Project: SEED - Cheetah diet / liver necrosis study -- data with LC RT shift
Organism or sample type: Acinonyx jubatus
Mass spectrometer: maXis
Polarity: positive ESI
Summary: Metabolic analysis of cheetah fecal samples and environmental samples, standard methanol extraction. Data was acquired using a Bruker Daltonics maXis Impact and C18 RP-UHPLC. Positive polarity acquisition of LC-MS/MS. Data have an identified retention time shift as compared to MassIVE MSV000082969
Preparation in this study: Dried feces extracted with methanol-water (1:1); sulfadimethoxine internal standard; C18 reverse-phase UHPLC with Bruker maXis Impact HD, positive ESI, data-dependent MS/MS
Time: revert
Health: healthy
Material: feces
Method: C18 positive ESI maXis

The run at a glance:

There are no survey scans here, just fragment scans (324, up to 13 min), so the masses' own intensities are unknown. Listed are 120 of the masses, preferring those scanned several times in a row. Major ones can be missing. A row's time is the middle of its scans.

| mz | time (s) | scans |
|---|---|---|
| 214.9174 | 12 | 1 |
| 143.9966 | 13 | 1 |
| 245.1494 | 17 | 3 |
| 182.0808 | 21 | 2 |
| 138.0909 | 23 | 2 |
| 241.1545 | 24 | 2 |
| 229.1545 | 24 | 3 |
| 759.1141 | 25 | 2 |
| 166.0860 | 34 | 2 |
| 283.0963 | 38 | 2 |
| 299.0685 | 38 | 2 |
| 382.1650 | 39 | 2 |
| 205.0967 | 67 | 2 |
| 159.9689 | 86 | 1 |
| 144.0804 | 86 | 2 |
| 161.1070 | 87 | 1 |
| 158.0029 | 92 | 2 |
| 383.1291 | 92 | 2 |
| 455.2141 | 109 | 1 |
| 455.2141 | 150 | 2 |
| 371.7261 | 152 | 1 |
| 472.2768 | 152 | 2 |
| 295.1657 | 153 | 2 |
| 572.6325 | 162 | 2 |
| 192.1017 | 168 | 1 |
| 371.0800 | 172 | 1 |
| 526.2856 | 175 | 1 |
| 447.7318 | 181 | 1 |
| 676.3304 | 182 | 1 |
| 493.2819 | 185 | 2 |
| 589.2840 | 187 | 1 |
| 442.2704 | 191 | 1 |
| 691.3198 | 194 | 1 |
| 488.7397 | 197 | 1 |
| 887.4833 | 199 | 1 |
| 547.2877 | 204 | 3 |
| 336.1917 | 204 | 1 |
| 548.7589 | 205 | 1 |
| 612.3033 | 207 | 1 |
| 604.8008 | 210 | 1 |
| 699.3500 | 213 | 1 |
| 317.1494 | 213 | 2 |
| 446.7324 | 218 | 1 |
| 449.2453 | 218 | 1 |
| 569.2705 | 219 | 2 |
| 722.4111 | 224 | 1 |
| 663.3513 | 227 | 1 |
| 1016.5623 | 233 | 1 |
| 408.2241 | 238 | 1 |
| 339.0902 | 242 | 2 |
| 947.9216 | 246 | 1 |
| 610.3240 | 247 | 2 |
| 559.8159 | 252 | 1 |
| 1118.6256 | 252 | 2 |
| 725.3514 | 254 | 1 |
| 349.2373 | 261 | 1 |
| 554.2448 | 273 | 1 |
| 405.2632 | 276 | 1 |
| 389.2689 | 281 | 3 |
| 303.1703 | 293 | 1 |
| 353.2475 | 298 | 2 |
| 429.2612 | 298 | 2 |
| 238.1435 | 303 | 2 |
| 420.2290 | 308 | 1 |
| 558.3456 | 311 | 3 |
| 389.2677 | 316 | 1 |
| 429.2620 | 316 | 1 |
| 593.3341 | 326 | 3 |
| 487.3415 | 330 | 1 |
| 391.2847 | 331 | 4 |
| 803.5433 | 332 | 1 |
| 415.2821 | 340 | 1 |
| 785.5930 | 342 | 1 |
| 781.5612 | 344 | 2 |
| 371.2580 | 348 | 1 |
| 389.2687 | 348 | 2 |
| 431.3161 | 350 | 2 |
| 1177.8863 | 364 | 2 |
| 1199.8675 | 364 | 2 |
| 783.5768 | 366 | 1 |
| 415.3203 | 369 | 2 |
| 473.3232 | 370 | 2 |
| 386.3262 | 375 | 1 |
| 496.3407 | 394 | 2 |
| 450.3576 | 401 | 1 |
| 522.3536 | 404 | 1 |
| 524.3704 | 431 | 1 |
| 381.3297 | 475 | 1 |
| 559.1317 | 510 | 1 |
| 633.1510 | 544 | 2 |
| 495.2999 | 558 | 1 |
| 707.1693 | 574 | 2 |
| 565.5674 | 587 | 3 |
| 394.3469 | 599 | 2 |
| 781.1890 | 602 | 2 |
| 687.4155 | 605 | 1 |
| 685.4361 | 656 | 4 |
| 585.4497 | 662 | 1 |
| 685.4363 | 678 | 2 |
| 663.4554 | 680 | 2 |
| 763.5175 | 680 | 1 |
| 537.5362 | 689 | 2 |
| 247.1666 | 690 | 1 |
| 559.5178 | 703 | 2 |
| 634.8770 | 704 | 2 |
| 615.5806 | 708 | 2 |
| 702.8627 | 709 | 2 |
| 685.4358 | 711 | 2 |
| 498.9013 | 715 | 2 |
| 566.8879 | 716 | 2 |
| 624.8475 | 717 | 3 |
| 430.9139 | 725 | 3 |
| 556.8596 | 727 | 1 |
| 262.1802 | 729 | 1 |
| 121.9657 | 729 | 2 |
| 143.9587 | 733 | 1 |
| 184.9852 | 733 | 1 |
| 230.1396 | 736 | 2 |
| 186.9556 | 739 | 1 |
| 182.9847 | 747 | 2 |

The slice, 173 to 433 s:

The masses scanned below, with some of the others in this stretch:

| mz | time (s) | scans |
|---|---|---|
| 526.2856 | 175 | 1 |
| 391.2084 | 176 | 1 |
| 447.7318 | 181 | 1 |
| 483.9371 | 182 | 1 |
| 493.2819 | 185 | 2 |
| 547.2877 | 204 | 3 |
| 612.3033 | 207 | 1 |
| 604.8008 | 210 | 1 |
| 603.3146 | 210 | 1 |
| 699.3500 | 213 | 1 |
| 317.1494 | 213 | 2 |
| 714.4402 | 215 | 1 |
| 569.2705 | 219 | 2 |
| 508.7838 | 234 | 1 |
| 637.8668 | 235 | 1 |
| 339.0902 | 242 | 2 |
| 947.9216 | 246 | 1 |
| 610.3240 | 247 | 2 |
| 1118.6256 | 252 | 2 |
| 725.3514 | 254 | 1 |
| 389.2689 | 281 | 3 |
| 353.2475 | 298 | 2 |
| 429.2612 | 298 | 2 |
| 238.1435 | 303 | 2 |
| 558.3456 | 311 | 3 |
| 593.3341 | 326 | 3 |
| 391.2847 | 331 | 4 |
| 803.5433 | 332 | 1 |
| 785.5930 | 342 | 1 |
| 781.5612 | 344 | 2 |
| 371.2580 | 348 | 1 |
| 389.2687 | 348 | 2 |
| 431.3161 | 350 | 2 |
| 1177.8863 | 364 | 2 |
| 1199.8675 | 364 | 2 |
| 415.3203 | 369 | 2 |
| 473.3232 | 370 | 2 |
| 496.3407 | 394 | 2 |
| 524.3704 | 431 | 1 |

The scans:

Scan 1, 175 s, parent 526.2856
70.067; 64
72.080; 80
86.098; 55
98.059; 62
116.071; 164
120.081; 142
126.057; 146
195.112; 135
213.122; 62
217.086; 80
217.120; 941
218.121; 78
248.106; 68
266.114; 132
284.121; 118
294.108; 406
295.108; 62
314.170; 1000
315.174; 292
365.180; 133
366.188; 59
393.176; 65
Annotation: By mass alone: 120.081 C8H10N+, 116.071 C5H10NO2+, 72.080 C4H10N+.

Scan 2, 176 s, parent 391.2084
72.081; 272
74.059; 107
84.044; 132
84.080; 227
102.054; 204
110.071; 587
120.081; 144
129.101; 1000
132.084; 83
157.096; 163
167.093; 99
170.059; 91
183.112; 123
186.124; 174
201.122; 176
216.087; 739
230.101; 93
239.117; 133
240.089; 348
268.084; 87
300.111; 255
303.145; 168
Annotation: By mass alone: 120.081 C8H10N+, 110.071 C5H8N3+, 102.054 C4H8NO2+, 84.080 C5H10N+, 84.044 C4H6NO+, 72.081 C4H10N+. Ranked ion formulas (unconfirmed): C18H27N6O4+ 0.12.

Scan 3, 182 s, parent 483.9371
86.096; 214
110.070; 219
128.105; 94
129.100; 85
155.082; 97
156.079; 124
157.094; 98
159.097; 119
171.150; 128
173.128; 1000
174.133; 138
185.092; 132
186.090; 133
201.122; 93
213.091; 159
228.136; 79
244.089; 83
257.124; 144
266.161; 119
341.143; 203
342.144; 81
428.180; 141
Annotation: By mass alone: 110.070 C5H8N3+, 86.096 C5H12N+.

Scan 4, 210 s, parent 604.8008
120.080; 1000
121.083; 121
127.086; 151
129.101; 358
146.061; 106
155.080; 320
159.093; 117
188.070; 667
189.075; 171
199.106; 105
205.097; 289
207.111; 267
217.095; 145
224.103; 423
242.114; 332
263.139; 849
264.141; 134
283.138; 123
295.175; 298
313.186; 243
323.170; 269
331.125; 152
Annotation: By mass alone: 120.080 C8H10N+.

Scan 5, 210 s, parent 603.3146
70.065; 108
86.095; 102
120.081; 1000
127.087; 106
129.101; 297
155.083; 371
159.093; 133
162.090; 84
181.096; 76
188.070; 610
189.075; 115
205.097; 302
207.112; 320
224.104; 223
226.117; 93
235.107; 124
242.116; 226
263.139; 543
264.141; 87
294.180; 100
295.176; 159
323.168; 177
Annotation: Likely formula C29H42N6O8 ([M+H]+, ion C29H43N6O8+). Estimated probability 0.78. Likely class: Polypeptides. This scan alone may not settle the call.
Candidates for C29H42N6O8 [M+H]+, with the chance of each:
  CC(C)C(NC(=O)C(CO)NC(=O)C1CCCN1C(=O)CN)C(=O)N1CCCC1C(=O)NC(Cc1ccccc1)C(=O)O (in silico), p=10%
  none of these, p=90%
Peak assignments:
  323.168: C10H23N6O6+
  295.176: C14H23N4O3+
  294.180: C15H24N3O3+
  263.139: C14H19N2O3+
  235.107: C12H15N2O3+
  226.117: C10H16N3O3+
  207.112: C11H15N2O2+
  205.097: C11H13N2O2+
  188.070: C11H10NO2+
  162.090: C10H12NO+
  129.101: C6H13N2O+
  127.087: C6H11N2O+
  120.081: C8H10N+
  70.065: C4H8N+

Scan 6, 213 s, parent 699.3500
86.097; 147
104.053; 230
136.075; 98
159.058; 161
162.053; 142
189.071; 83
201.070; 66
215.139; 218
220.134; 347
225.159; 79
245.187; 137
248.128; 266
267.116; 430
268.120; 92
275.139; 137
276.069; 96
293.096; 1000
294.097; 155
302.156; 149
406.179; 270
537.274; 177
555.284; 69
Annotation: By mass alone: 136.075 C8H10NO+, 86.097 C5H12N+.

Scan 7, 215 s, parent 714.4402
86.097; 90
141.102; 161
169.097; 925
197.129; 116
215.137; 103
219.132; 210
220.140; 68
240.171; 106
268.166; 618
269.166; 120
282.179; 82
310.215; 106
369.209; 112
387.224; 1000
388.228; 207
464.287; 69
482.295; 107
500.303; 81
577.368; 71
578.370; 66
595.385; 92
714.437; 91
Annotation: By mass alone: 169.097 C8H13N2O2+, 141.102 C7H13N2O+, 86.097 C5H12N+.

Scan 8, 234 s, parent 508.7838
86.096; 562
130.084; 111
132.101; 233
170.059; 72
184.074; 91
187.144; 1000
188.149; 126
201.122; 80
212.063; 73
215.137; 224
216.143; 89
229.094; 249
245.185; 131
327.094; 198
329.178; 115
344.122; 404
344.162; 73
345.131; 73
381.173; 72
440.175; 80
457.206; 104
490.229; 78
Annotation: By mass alone: 86.096 C5H12N+.

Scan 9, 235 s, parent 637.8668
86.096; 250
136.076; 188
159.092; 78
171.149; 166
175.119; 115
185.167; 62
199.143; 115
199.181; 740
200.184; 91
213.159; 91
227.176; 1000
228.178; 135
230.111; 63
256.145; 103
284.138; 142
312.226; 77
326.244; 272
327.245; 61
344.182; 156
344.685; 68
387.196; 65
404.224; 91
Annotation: By mass alone: 171.149 C9H19N2O+, 136.076 C8H10NO+, 86.096 C5H12N+.

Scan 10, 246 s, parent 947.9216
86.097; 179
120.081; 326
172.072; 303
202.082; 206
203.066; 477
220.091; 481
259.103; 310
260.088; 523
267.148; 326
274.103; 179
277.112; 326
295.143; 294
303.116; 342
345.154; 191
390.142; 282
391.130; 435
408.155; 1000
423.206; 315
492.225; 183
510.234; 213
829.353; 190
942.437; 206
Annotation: By mass alone: 120.081 C8H10N+.

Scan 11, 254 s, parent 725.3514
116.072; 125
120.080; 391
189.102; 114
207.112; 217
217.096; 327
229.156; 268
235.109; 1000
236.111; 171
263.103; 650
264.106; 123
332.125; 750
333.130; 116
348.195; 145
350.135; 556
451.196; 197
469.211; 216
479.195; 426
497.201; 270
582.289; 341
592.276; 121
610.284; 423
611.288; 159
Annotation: Likely formula C36H48N6O10 ([M+H]+, ion C36H49N6O10+). Estimated probability 0.99.
Peak assignments:
  610.284: C31H40N5O8+
  592.276: C31H38N5O7+
  582.289: C30H40N5O7+
  497.201: C25H29N4O7+
  479.195: C27H29NO7+•
  469.211: C29H29N2O4+
  348.195: C23H26NO2+
  217.096: C12H13N2O2+
  207.112: C11H15N2O2+
  189.102: C11H13N2O+
  120.080: C8H10N+

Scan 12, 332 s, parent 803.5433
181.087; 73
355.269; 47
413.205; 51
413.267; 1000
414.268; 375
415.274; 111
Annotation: The ion is C48H76NaO8+. This scan alone may not settle the call. Estimated probability 0.98.

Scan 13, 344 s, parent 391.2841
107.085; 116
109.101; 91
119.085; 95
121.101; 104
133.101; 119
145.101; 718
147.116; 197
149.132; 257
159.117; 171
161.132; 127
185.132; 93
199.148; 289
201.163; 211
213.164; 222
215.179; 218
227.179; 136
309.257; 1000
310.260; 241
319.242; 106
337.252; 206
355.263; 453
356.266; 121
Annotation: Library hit: 12-Ketolithocholic acid; C24H38O4; [M+H]+; CC(CCC(=O)O)C1CCC2C3CCC4CC(O)CCC4(C)C3CC(=O)C12C. Compound class: Lipids and lipid-like molecules / Steroids and steroid derivatives.
Peak assignments:
  355.263: C24H35O2+ loss of 2 H2O
  337.252: C24H33O+ loss of 3 H2O
  319.242: C24H31+
  309.257: C23H33+
  227.179: C17H23+
  215.179: C16H23+
  213.164: C16H21+
  201.163: C15H21+
  199.148: C15H19+
  185.132: C14H17+
  161.132: C12H17+
  159.117: C12H15+
  149.132: C11H17+
  147.116: C11H15+
  145.101: C11H13+
  133.101: C10H13+
  121.101: C9H13+
  119.085: C9H11+
  109.101: C8H13+
  107.085: C8H11+

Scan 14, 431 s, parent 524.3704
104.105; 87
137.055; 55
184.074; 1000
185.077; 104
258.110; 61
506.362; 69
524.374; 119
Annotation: The ion is C26H55NO7P+. Estimated probability 0.98. Likely class: Glycerophospholipids. This scan alone may not settle the call.
Peak assignments:
  524.374: C26H55NO7P+ (precursor)
  258.110: C8H21NO6P+
  184.074: C5H15NO4P+

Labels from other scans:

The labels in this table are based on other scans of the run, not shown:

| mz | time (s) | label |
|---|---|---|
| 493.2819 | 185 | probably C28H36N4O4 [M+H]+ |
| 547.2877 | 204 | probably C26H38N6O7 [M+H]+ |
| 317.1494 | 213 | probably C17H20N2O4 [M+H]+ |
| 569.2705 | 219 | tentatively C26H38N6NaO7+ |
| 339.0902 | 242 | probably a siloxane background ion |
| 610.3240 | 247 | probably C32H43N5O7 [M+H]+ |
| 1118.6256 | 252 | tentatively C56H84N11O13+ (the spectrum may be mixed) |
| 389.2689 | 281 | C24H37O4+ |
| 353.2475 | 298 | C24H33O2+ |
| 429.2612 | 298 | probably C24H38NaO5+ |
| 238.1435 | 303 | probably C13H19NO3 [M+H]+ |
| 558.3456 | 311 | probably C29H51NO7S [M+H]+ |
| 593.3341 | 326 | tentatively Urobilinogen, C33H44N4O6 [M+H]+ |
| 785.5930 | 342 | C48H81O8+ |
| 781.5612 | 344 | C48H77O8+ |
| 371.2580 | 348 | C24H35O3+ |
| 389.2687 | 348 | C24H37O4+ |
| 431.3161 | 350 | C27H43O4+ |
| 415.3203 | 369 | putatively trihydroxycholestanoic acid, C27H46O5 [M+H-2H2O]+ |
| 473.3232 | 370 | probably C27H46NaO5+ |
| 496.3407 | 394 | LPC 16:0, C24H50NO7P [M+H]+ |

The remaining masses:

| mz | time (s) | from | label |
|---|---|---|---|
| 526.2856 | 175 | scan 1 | no label |
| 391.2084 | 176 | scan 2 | no label |
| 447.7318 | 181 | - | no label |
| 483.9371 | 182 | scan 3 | no label |
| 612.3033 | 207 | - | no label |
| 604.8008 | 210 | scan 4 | no label |
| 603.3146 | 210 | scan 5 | probably C29H42N6O8 [M+H]+ |
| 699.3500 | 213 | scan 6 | no label |
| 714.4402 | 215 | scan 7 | no label |
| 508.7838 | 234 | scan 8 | no label |
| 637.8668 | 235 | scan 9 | no label |
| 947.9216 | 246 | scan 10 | no label |
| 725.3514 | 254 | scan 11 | probably C36H48N6O10 [M+H]+ |
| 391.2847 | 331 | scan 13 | putatively 12-Ketolithocholic acid, C24H38O4 [M+H]+ |
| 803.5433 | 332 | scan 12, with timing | probably [2M+Na]+ of the molecule that gives 391.2847 (putatively 12-Ketolithocholic acid) |
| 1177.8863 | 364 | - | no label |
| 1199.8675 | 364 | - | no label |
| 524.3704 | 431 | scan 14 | probably C26H55NO7P+ |

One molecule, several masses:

- At 331 s, 2 masses probably come from one molecule, putatively 12-Ketolithocholic acid (C24H38O4): 391.2847 [M+H]+ and 803.5433 [2M+Na]+.